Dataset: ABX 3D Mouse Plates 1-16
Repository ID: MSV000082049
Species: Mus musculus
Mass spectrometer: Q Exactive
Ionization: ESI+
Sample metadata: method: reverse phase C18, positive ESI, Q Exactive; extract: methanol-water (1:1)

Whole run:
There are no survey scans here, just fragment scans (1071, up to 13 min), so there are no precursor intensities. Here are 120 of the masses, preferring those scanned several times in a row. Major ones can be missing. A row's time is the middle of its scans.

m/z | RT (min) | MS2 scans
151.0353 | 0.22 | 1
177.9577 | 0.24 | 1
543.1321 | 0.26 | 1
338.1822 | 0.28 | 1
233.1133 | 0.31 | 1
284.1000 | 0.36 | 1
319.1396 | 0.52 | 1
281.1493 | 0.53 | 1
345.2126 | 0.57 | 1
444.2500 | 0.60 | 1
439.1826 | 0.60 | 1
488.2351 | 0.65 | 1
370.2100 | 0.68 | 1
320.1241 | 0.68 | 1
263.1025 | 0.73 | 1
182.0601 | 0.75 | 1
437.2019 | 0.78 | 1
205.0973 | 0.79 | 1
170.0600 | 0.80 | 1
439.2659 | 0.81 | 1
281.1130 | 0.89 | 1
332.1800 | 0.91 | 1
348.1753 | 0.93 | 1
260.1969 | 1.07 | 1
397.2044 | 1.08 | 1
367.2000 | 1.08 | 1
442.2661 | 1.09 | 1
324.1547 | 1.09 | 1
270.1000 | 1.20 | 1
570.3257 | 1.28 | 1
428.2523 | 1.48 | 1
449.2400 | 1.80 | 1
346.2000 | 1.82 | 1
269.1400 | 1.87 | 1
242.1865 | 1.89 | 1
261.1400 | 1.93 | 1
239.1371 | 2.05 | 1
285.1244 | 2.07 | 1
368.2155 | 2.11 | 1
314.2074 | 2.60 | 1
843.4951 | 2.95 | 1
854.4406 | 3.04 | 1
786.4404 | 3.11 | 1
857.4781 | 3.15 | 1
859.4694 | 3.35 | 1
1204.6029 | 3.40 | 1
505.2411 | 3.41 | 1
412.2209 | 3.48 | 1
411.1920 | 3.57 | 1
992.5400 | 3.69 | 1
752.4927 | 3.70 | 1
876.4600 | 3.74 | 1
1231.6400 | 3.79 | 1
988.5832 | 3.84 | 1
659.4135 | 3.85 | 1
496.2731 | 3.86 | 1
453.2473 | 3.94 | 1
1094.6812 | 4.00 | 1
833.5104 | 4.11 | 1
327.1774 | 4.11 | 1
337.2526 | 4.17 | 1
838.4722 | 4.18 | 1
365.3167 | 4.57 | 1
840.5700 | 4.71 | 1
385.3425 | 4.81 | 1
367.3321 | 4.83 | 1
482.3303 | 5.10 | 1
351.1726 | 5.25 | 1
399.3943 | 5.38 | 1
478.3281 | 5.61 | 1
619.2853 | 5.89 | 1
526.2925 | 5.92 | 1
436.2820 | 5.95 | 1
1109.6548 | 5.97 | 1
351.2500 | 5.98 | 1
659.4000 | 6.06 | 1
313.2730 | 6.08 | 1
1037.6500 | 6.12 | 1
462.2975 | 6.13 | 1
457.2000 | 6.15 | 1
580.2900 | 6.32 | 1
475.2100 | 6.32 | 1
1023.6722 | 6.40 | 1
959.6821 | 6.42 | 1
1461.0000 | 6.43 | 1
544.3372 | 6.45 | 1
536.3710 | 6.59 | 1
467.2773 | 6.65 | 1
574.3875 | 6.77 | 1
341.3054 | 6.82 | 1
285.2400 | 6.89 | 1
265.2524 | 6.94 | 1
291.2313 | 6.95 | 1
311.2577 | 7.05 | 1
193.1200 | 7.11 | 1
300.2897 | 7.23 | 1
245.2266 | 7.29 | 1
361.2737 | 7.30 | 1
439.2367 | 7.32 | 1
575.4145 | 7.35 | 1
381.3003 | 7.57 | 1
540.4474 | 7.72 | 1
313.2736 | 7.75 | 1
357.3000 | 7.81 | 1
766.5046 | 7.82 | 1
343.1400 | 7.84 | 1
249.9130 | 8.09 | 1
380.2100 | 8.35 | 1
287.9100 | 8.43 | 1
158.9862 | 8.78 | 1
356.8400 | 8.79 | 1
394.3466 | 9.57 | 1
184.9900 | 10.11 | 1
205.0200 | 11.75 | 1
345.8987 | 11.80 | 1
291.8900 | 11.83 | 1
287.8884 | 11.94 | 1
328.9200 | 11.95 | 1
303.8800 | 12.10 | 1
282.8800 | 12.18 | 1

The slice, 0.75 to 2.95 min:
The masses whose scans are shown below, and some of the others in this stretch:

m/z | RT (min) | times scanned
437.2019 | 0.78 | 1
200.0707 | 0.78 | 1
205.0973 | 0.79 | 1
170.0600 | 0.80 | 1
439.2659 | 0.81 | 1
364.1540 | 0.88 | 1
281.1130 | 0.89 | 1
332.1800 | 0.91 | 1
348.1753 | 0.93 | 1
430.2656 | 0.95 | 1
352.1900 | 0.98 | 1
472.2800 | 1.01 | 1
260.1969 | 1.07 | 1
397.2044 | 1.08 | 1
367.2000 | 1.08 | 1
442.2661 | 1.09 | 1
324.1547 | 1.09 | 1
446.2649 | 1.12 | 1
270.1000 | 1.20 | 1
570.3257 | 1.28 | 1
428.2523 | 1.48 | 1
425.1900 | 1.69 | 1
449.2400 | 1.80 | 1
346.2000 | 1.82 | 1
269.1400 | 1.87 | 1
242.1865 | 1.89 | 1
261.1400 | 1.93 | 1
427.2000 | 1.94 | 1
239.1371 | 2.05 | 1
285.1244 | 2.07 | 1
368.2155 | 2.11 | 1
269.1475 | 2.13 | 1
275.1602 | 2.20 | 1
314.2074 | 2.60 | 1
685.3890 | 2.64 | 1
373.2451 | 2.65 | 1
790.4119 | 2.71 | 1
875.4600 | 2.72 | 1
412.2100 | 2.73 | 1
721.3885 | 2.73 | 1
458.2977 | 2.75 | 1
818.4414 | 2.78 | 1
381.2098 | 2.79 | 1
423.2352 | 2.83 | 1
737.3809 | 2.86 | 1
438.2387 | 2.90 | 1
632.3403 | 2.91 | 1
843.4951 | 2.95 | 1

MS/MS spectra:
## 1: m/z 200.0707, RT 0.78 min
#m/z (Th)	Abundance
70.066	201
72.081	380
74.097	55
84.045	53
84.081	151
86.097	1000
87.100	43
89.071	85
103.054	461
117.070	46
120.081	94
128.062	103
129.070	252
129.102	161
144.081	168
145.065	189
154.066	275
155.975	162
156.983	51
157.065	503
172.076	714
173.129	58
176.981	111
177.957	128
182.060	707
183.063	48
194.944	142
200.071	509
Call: The ion is C12H10NO2+. Estimated probability 0.99.
Structure candidates, most likely first: 0.39 1-(2-phenylethenyl)pyrrole-2,5-dione, O=C1C=CC(=O)N1C=Cc1ccccc1 as [M+H]+; 0.14 1-(2-hydroxy-2-phenylethyl)pyrrole-2,5-dione, O=C1C=CC(=O)N1CC(O)c1ccccc1 as [M+H-H2O]+; 0.05 1-(7-bicyclo[4.2.0]octa-1,3,5-trienyl)pyrrole-2,5-dione, O=C1C=CC(=O)N1C1Cc2ccccc21 as [M+H]+; 0.42 something else
Peak formulas, by exact mass: 200.071 C12H10NO2+ (precursor); 182.060 C12H8NO+ (loss of H2O); 172.076 C11H10NO+ (loss of CO); 157.065 C11H9O+ (loss of HNCO); 154.066 C11H8N+ (loss of CH2O2); 145.065 C10H9O+ (loss of C2HNO); 144.081 C10H10N+ (loss of C2O2); 129.070 C10H9+ (loss of C2HNO2); 128.062 C10H8+•; 117.070 C9H9+ (loss of C3HNO2); 103.054 C8H7+ (loss of C4H3NO2); 84.045 C4H6NO+

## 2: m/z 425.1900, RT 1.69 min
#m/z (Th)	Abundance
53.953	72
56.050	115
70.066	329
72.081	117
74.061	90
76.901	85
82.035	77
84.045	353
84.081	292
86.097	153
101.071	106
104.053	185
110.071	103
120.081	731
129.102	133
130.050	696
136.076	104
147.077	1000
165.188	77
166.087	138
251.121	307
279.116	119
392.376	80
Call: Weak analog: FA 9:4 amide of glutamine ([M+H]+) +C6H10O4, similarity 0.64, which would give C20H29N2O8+. Tentative formulas, best first: C24H29N2O3S+ 0.22. Fragments with one fitting formula: 166.087 C9H12NO2+, 147.077 C5H11N2O3+, 136.076 C8H10NO+, 130.050 C5H8NO3+, 120.081 C8H10N+, 110.071 C5H8N3+, 101.071 C4H9N2O+, 86.097 C5H12N+, 84.081 C5H10N+, 84.045 C4H6NO+, 72.081 C4H10N+, 70.066 C4H8N+, 56.050 C3H6N+. Possible markers: 120.081 (phenylalanine immonium), 86.097 (leucine or isoleucine immonium), 84.081 (lysine or pipecolate immonium).

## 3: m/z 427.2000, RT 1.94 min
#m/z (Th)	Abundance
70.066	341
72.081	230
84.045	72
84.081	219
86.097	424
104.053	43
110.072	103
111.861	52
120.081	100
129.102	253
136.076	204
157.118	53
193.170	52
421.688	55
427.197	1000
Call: Fragments with one fitting formula: 136.076 C8H10NO+, 129.102 C6H13N2O+, 120.081 C8H10N+, 110.072 C5H8N3+, 86.097 C5H12N+, 84.081 C5H10N+, 84.045 C4H6NO+, 72.081 C4H10N+, 70.066 C4H8N+. Possible markers: 136.076 (tyrosine immonium), 120.081 (phenylalanine immonium), 110.072 (histidine immonium).

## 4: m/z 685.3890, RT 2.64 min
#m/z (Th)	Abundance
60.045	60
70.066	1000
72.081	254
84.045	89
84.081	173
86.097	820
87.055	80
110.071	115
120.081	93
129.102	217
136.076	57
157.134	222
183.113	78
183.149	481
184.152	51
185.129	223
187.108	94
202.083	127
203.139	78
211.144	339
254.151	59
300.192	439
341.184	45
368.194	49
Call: Ion formula probably C30H53N8O10+. Another ion of the same compound would help confirm this. Estimated probability 0.61.
Peak formulas, by exact mass: 368.194 C16H26N5O5+; 300.192 C14H26N3O4+; 254.151 C12H20N3O3+; 211.144 C11H19N2O2+; 203.139 C9H19N2O3+; 187.108 C8H15N2O3+; 185.129 C9H17N2O2+; 183.149 C10H19N2O+; 183.113 C9H15N2O2+; 157.134 C8H17N2O+; 136.076 C8H10NO+; 129.102 C6H13N2O+; 120.081 C8H10N+; 110.071 C5H8N3+; 87.055 C3H7N2O+; 86.097 C5H12N+; 84.081 C5H10N+; 84.045 C4H6NO+; 72.081 C4H10N+; 70.066 C4H8N+; 60.045 C2H6NO+

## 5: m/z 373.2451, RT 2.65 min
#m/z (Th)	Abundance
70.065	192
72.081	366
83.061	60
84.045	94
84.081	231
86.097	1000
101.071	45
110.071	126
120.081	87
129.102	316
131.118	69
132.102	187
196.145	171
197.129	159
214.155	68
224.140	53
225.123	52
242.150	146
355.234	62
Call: [M+H]+ of C17H32N4O5; a weak lead is Gln-Leu-Ile, CCC(C)C(NC(=O)C(CC(C)C)NC(=O)C(N)CCC(N)=O)C(=O)O or something close to it. Estimated probability 0.51.
Peak formulas, by exact mass: 355.234 C17H31N4O4+ (loss of H2O); 242.150 C11H20N3O3+; 225.123 C11H17N2O3+; 224.140 C11H18N3O2+; 214.155 C10H20N3O2+; 197.129 C10H17N2O2+; 196.145 C10H18N3O+; 132.102 C6H14NO2+; 131.118 C6H15N2O+; 129.102 C6H13N2O+; 120.081 C8H10N+; 110.071 C5H8N3+; 101.071 C4H9N2O+; 86.097 C5H12N+; 84.081 C5H10N+; 84.045 C4H6NO+; 83.061 C4H7N2+; 72.081 C4H10N+; 70.065 C4H8N+

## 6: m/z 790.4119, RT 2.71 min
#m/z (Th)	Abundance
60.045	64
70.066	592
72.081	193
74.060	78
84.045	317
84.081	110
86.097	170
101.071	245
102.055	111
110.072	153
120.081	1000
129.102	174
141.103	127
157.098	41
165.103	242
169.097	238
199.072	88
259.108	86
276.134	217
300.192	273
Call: Ion formula probably C36H56N9O11+. Estimated probability 0.68.
Structure candidates for C36H55N9O11 [M+H]+, most likely first: 0.11 CC(C)CC(NC(=O)C(C)NC(=O)C1CCCN1C(=O)C(CO)NC(=O)C(CCC(N)=O)NC(=O)C(CCC(N)=O)NC(=O)C(N)Cc1ccccc1)C(=O)O (in silico); 0.89 something else
Peak formulas, by exact mass: 300.192 C14H26N3O4+; 276.134 C14H18N3O3+; 259.108 C14H15N2O3+; 199.072 C8H11N2O4+; 169.097 C8H13N2O2+; 165.103 C9H13N2O+; 157.098 C7H13N2O2+; 141.103 C7H13N2O+; 129.102 C6H13N2O+; 120.081 C8H10N+; 110.072 C5H8N3+; 102.055 C4H8NO2+; 101.071 C4H9N2O+; 86.097 C5H12N+; 84.081 C5H10N+; 84.045 C4H6NO+; 74.060 C3H8NO+; 72.081 C4H10N+; 70.066 C4H8N+; 60.045 C2H6NO+

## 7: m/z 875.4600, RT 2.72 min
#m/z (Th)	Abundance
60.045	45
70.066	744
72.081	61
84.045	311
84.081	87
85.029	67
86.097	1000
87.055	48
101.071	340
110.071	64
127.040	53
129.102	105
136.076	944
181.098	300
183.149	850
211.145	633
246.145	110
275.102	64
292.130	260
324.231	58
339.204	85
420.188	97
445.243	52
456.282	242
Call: Fragments with one fitting formula: 136.076 C8H10NO+, 129.102 C6H13N2O+, 127.040 C6H7O3+, 110.071 C5H8N3+, 101.071 C4H9N2O+, 86.097 C5H12N+, 85.029 C4H5O2+, 84.081 C5H10N+, 84.045 C4H6NO+, 72.081 C4H10N+, 70.066 C4H8N+. Possible markers: 136.076 (tyrosine immonium), 86.097 (leucine or isoleucine immonium), 84.045 (glutamate or glutamine fragment).

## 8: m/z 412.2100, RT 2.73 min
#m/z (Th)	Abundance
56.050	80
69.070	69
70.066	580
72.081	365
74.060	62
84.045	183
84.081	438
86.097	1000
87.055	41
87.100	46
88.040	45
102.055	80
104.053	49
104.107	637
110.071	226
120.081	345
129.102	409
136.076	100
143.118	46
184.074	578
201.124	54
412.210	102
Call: Ion formula probably C17H35NO8P+. Estimated probability 0.53.
Peak formulas, by exact mass: 412.210 C17H35NO8P+ (precursor); 184.074 C5H15NO4P+; 136.076 C8H10NO+; 120.081 C8H10N+; 104.107 C5H14NO+; 102.055 C4H8NO2+; 88.040 C3H6NO2+; 86.097 C5H12N+; 84.081 C5H10N+; 84.045 C4H6NO+; 74.060 C3H8NO+; 72.081 C4H10N+; 70.066 C4H8N+; 69.070 C5H9+; 56.050 C3H6N+

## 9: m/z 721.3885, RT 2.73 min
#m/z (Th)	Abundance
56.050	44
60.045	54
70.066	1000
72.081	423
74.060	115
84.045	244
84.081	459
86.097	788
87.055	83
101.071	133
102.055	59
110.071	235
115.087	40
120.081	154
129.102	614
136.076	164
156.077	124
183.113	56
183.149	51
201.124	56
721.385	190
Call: Fragments with one fitting formula: 156.077 C6H10N3O2+, 136.076 C8H10NO+, 129.102 C6H13N2O+, 120.081 C8H10N+, 110.071 C5H8N3+, 102.055 C4H8NO2+, 101.071 C4H9N2O+, 87.055 C3H7N2O+, 86.097 C5H12N+, 84.081 C5H10N+, 84.045 C4H6NO+, 74.060 C3H8NO+, 72.081 C4H10N+, 70.066 C4H8N+, 60.045 C2H6NO+. Possible markers: 136.076 (tyrosine immonium), 120.081 (phenylalanine immonium), 110.071 (histidine immonium).

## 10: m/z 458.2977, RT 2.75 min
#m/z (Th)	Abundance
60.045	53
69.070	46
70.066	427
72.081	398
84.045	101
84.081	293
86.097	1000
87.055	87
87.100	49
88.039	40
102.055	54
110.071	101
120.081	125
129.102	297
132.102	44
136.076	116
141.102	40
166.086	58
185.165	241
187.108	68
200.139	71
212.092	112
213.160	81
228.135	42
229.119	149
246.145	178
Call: C21H40N5O6+; most likely C21H39N5O6 as [M+H]+. No structure assigned. Estimated probability 0.88. Class: Polypeptides.
Peak formulas, by exact mass: 246.145 C10H20N3O4+; 229.119 C10H17N2O4+; 228.135 C10H18N3O3+; 213.160 C11H21N2O2+; 212.092 C10H14NO4+; 200.139 C9H18N3O2+; 187.108 C8H15N2O3+; 185.165 C10H21N2O+; 166.086 C9H12NO2+; 141.102 C7H13N2O+; 136.076 C8H10NO+; 132.102 C6H14NO2+; 129.102 C6H13N2O+; 120.081 C8H10N+; 110.071 C5H8N3+; 102.055 C4H8NO2+; 88.039 C3H6NO2+; 87.055 C3H7N2O+; 86.097 C5H12N+; 84.081 C5H10N+; 84.045 C4H6NO+; 72.081 C4H10N+; 70.066 C4H8N+; 69.070 C5H9+; 60.045 C2H6NO+

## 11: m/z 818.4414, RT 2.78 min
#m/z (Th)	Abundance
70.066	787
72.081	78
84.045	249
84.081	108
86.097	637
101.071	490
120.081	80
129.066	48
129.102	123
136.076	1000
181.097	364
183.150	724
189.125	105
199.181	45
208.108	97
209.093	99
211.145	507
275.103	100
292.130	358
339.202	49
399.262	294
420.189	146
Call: Ion formula probably C38H60N9O11+. Estimated probability 0.55.
Peak formulas, by exact mass: 292.130 C14H18N3O4+; 275.103 C14H15N2O4+; 211.145 C11H19N2O2+; 209.093 C10H13N2O3+; 208.108 C10H14N3O2+; 199.181 C11H23N2O+; 189.125 C8H17N2O3+; 183.150 C10H19N2O+; 181.097 C9H13N2O2+; 136.076 C8H10NO+; 129.102 C6H13N2O+; 129.066 C5H9N2O2+; 120.081 C8H10N+; 101.071 C4H9N2O+; 86.097 C5H12N+; 84.081 C5H10N+; 84.045 C4H6NO+; 72.081 C4H10N+; 70.066 C4H8N+

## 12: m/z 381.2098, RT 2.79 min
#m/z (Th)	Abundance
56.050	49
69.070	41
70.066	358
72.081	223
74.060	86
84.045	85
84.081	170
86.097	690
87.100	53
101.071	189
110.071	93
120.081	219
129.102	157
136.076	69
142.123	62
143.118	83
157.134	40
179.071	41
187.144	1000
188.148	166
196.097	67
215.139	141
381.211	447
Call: Ion formula probably C16H30N4NaO5+. Another ion of the same compound would help confirm this. Estimated probability 0.58.
Peak formulas, by exact mass: 381.211 C16H30N4NaO5+ (precursor); 215.139 C10H19N2O3+; 196.097 C10H14NO3+; 187.144 C9H19N2O2+; 179.071 C10H11O3+; 157.134 C8H17N2O+; 143.118 C7H15N2O+; 142.123 C8H16NO+; 136.076 C8H10NO+; 129.102 C6H13N2O+; 120.081 C8H10N+; 110.071 C5H8N3+; 101.071 C4H9N2O+; 86.097 C5H12N+; 84.081 C5H10N+; 84.045 C4H6NO+; 74.060 C3H8NO+; 72.081 C4H10N+; 70.066 C4H8N+; 69.070 C5H9+; 56.050 C3H6N+

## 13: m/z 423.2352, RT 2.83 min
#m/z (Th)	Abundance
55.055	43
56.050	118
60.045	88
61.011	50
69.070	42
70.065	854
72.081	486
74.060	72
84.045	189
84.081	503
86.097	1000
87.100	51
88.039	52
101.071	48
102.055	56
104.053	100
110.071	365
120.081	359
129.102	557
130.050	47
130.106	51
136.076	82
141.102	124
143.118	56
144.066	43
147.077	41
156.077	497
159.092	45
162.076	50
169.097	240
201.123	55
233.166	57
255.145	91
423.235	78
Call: C19H31N6O5+; most likely C19H30N6O5 as [M+H]+. No structure assigned. Estimated probability 0.81. Class: Polypeptides. A better scan would help confirm this.
Structure candidates for C19H30N6O5 [M+H]+, most likely first: 0.10 CC(NC(=O)C1CCCN1)C(=O)NC(C(=O)NC(Cc1cnc[nH]1)C(=O)O)C(C)C (in silico); 0.06 CC(N)C(=O)N1CCCC1C(=O)NC(C(=O)NC(Cc1cnc[nH]1)C(=O)O)C(C)C (in silico); 0.84 something else
Peak formulas, by exact mass: 423.235 C19H31N6O5+ (precursor); 255.145 C11H19N4O3+; 233.166 C14H21N2O+; 201.123 C9H17N2O3+; 169.097 C8H13N2O2+; 162.076 C6H12NO4+; 159.092 C10H11N2+; 156.077 C6H10N3O2+; 147.077 C5H11N2O3+; 144.066 C6H10NO3+; 143.118 C7H15N2O+; 141.102 C7H13N2O+; 136.076 C8H10NO+; 130.050 C5H8NO3+; 129.102 C6H13N2O+; 120.081 C8H10N+; 110.071 C5H8N3+; 102.055 C4H8NO2+; 101.071 C4H9N2O+; 88.039 C3H6NO2+; 86.097 C5H12N+; 84.081 C5H10N+; 84.045 C4H6NO+; 74.060 C3H8NO+; 72.081 C4H10N+; 70.065 C4H8N+; 69.070 C5H9+; 60.045 C2H6NO+; 56.050 C3H6N+; 55.055 C4H7+

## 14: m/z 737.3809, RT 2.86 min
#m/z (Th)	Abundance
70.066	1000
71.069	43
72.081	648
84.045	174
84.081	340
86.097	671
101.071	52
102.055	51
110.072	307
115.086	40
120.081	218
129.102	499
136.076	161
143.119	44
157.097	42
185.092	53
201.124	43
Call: Tentative formulas, best first: C32H57N4O15+ 0.12. Fragments with one fitting formula: 136.076 C8H10NO+, 129.102 C6H13N2O+, 120.081 C8H10N+, 110.072 C5H8N3+, 102.055 C4H8NO2+, 101.071 C4H9N2O+, 86.097 C5H12N+, 84.081 C5H10N+, 84.045 C4H6NO+, 72.081 C4H10N+, 70.066 C4H8N+. Possible markers: 136.076 (tyrosine immonium), 120.081 (phenylalanine immonium), 110.072 (histidine immonium).

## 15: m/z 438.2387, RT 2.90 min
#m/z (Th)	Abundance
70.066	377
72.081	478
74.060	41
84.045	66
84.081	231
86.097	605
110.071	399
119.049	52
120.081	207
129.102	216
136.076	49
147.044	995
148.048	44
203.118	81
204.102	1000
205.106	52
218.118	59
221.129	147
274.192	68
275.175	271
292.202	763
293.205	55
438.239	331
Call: [M+H]+ of C25H31N3O4; best candidate, uncertain: Dicoumaroyl Spermidine, O=C(C=Cc1ccc(O)cc1)NCCCCNCCCNC(=O)C=Cc1ccc(O)cc1. Estimated probability 0.50.
Structure candidates for C25H31N3O4 [M+H]+, most likely first: 0.50 Dicoumaroyl Spermidine, O=C(C=Cc1ccc(O)cc1)NCCCCNCCCNC(=O)C=Cc1ccc(O)cc1; 0.09 O=C1CC(c2ccc(O)cc2)NCCCN(C(=O)C=Cc2ccc(O)cc2)CCCCN1; 0.03 O=C1CC(c2ccc(O)cc2)NCCCCN(C(=O)C=Cc2ccc(O)cc2)CCCN1 (in silico); 0.38 something else
Peak formulas, by exact mass: 438.239 C25H32N3O4+ (precursor); 292.202 C16H26N3O2+; 275.175 C16H23N2O2+; 274.192 C16H24N3O+; 221.129 C12H17N2O2+; 218.118 C13H16NO2+; 204.102 C12H14NO2+; 203.118 C12H15N2O+; 147.044 C9H7O2+; 136.076 C8H10NO+; 129.102 C6H13N2O+; 120.081 C8H10N+; 119.049 C8H7O+; 110.071 C5H8N3+; 86.097 C5H12N+; 84.081 C5H10N+; 84.045 C4H6NO+; 74.060 C3H8NO+; 72.081 C4H10N+; 70.066 C4H8N+

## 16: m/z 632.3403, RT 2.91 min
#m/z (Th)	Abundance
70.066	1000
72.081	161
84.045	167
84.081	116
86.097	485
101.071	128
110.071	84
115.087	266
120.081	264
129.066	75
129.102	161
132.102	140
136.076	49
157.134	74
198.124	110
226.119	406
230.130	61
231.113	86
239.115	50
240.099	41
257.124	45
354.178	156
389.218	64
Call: Ion formula probably C30H46N7O8+. Estimated probability 0.61.
Peak formulas, by exact mass: 354.178 C15H24N5O5+; 239.115 C10H15N4O3+; 231.113 C13H15N2O2+; 230.130 C13H16N3O+; 226.119 C10H16N3O3+; 198.124 C9H16N3O2+; 157.134 C8H17N2O+; 136.076 C8H10NO+; 132.102 C6H14NO2+; 129.102 C6H13N2O+; 129.066 C5H9N2O2+; 120.081 C8H10N+; 115.087 C5H11N2O+; 110.071 C5H8N3+; 101.071 C4H9N2O+; 86.097 C5H12N+; 84.081 C5H10N+; 84.045 C4H6NO+; 72.081 C4H10N+; 70.066 C4H8N+

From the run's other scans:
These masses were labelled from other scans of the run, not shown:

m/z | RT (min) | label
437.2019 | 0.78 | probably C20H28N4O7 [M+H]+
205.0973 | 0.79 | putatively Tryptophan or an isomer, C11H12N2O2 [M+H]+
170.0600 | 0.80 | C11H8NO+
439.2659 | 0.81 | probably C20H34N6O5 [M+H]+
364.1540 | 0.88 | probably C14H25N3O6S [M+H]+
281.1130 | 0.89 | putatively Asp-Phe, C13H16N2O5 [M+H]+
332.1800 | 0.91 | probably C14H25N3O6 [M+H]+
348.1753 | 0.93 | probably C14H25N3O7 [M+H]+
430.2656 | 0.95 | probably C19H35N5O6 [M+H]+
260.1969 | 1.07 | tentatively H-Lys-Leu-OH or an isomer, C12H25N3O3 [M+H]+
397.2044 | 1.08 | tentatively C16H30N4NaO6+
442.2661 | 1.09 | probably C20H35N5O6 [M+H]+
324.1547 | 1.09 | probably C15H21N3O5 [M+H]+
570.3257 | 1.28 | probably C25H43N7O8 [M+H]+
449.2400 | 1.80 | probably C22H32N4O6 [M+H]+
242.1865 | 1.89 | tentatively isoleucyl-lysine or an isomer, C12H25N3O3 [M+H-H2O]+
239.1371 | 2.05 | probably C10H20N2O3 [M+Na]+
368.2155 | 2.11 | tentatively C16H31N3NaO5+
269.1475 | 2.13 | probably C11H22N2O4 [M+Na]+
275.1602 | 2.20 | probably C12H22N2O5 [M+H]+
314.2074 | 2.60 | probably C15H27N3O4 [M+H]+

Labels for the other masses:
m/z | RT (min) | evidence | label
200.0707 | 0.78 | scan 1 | C12H10NO2+
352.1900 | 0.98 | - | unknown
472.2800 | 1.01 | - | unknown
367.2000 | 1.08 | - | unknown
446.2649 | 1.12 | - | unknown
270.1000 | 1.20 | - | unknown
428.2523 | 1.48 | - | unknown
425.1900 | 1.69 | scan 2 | unknown
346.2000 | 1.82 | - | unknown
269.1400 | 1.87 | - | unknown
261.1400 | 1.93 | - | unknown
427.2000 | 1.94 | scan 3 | unknown
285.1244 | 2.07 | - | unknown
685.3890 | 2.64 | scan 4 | tentatively C30H53N8O10+
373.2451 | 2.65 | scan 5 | tentatively Gln-Leu-Ile or an isomer, C17H32N4O5 [M+H]+
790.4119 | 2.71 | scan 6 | tentatively C36H56N9O11+
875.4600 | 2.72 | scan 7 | unknown
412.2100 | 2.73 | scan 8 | tentatively C17H35NO8P+
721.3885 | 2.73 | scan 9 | unknown
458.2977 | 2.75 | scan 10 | probably C21H39N5O6 [M+H]+
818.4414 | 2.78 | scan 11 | tentatively C38H60N9O11+
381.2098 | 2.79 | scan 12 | tentatively C16H30N4NaO5+
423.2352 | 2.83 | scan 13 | probably C19H30N6O5 [M+H]+
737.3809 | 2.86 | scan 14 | unknown
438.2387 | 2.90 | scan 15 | tentatively Dicoumaroyl Spermidine, C25H31N3O4 [M+H]+
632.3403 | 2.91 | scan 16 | tentatively C30H46N7O8+
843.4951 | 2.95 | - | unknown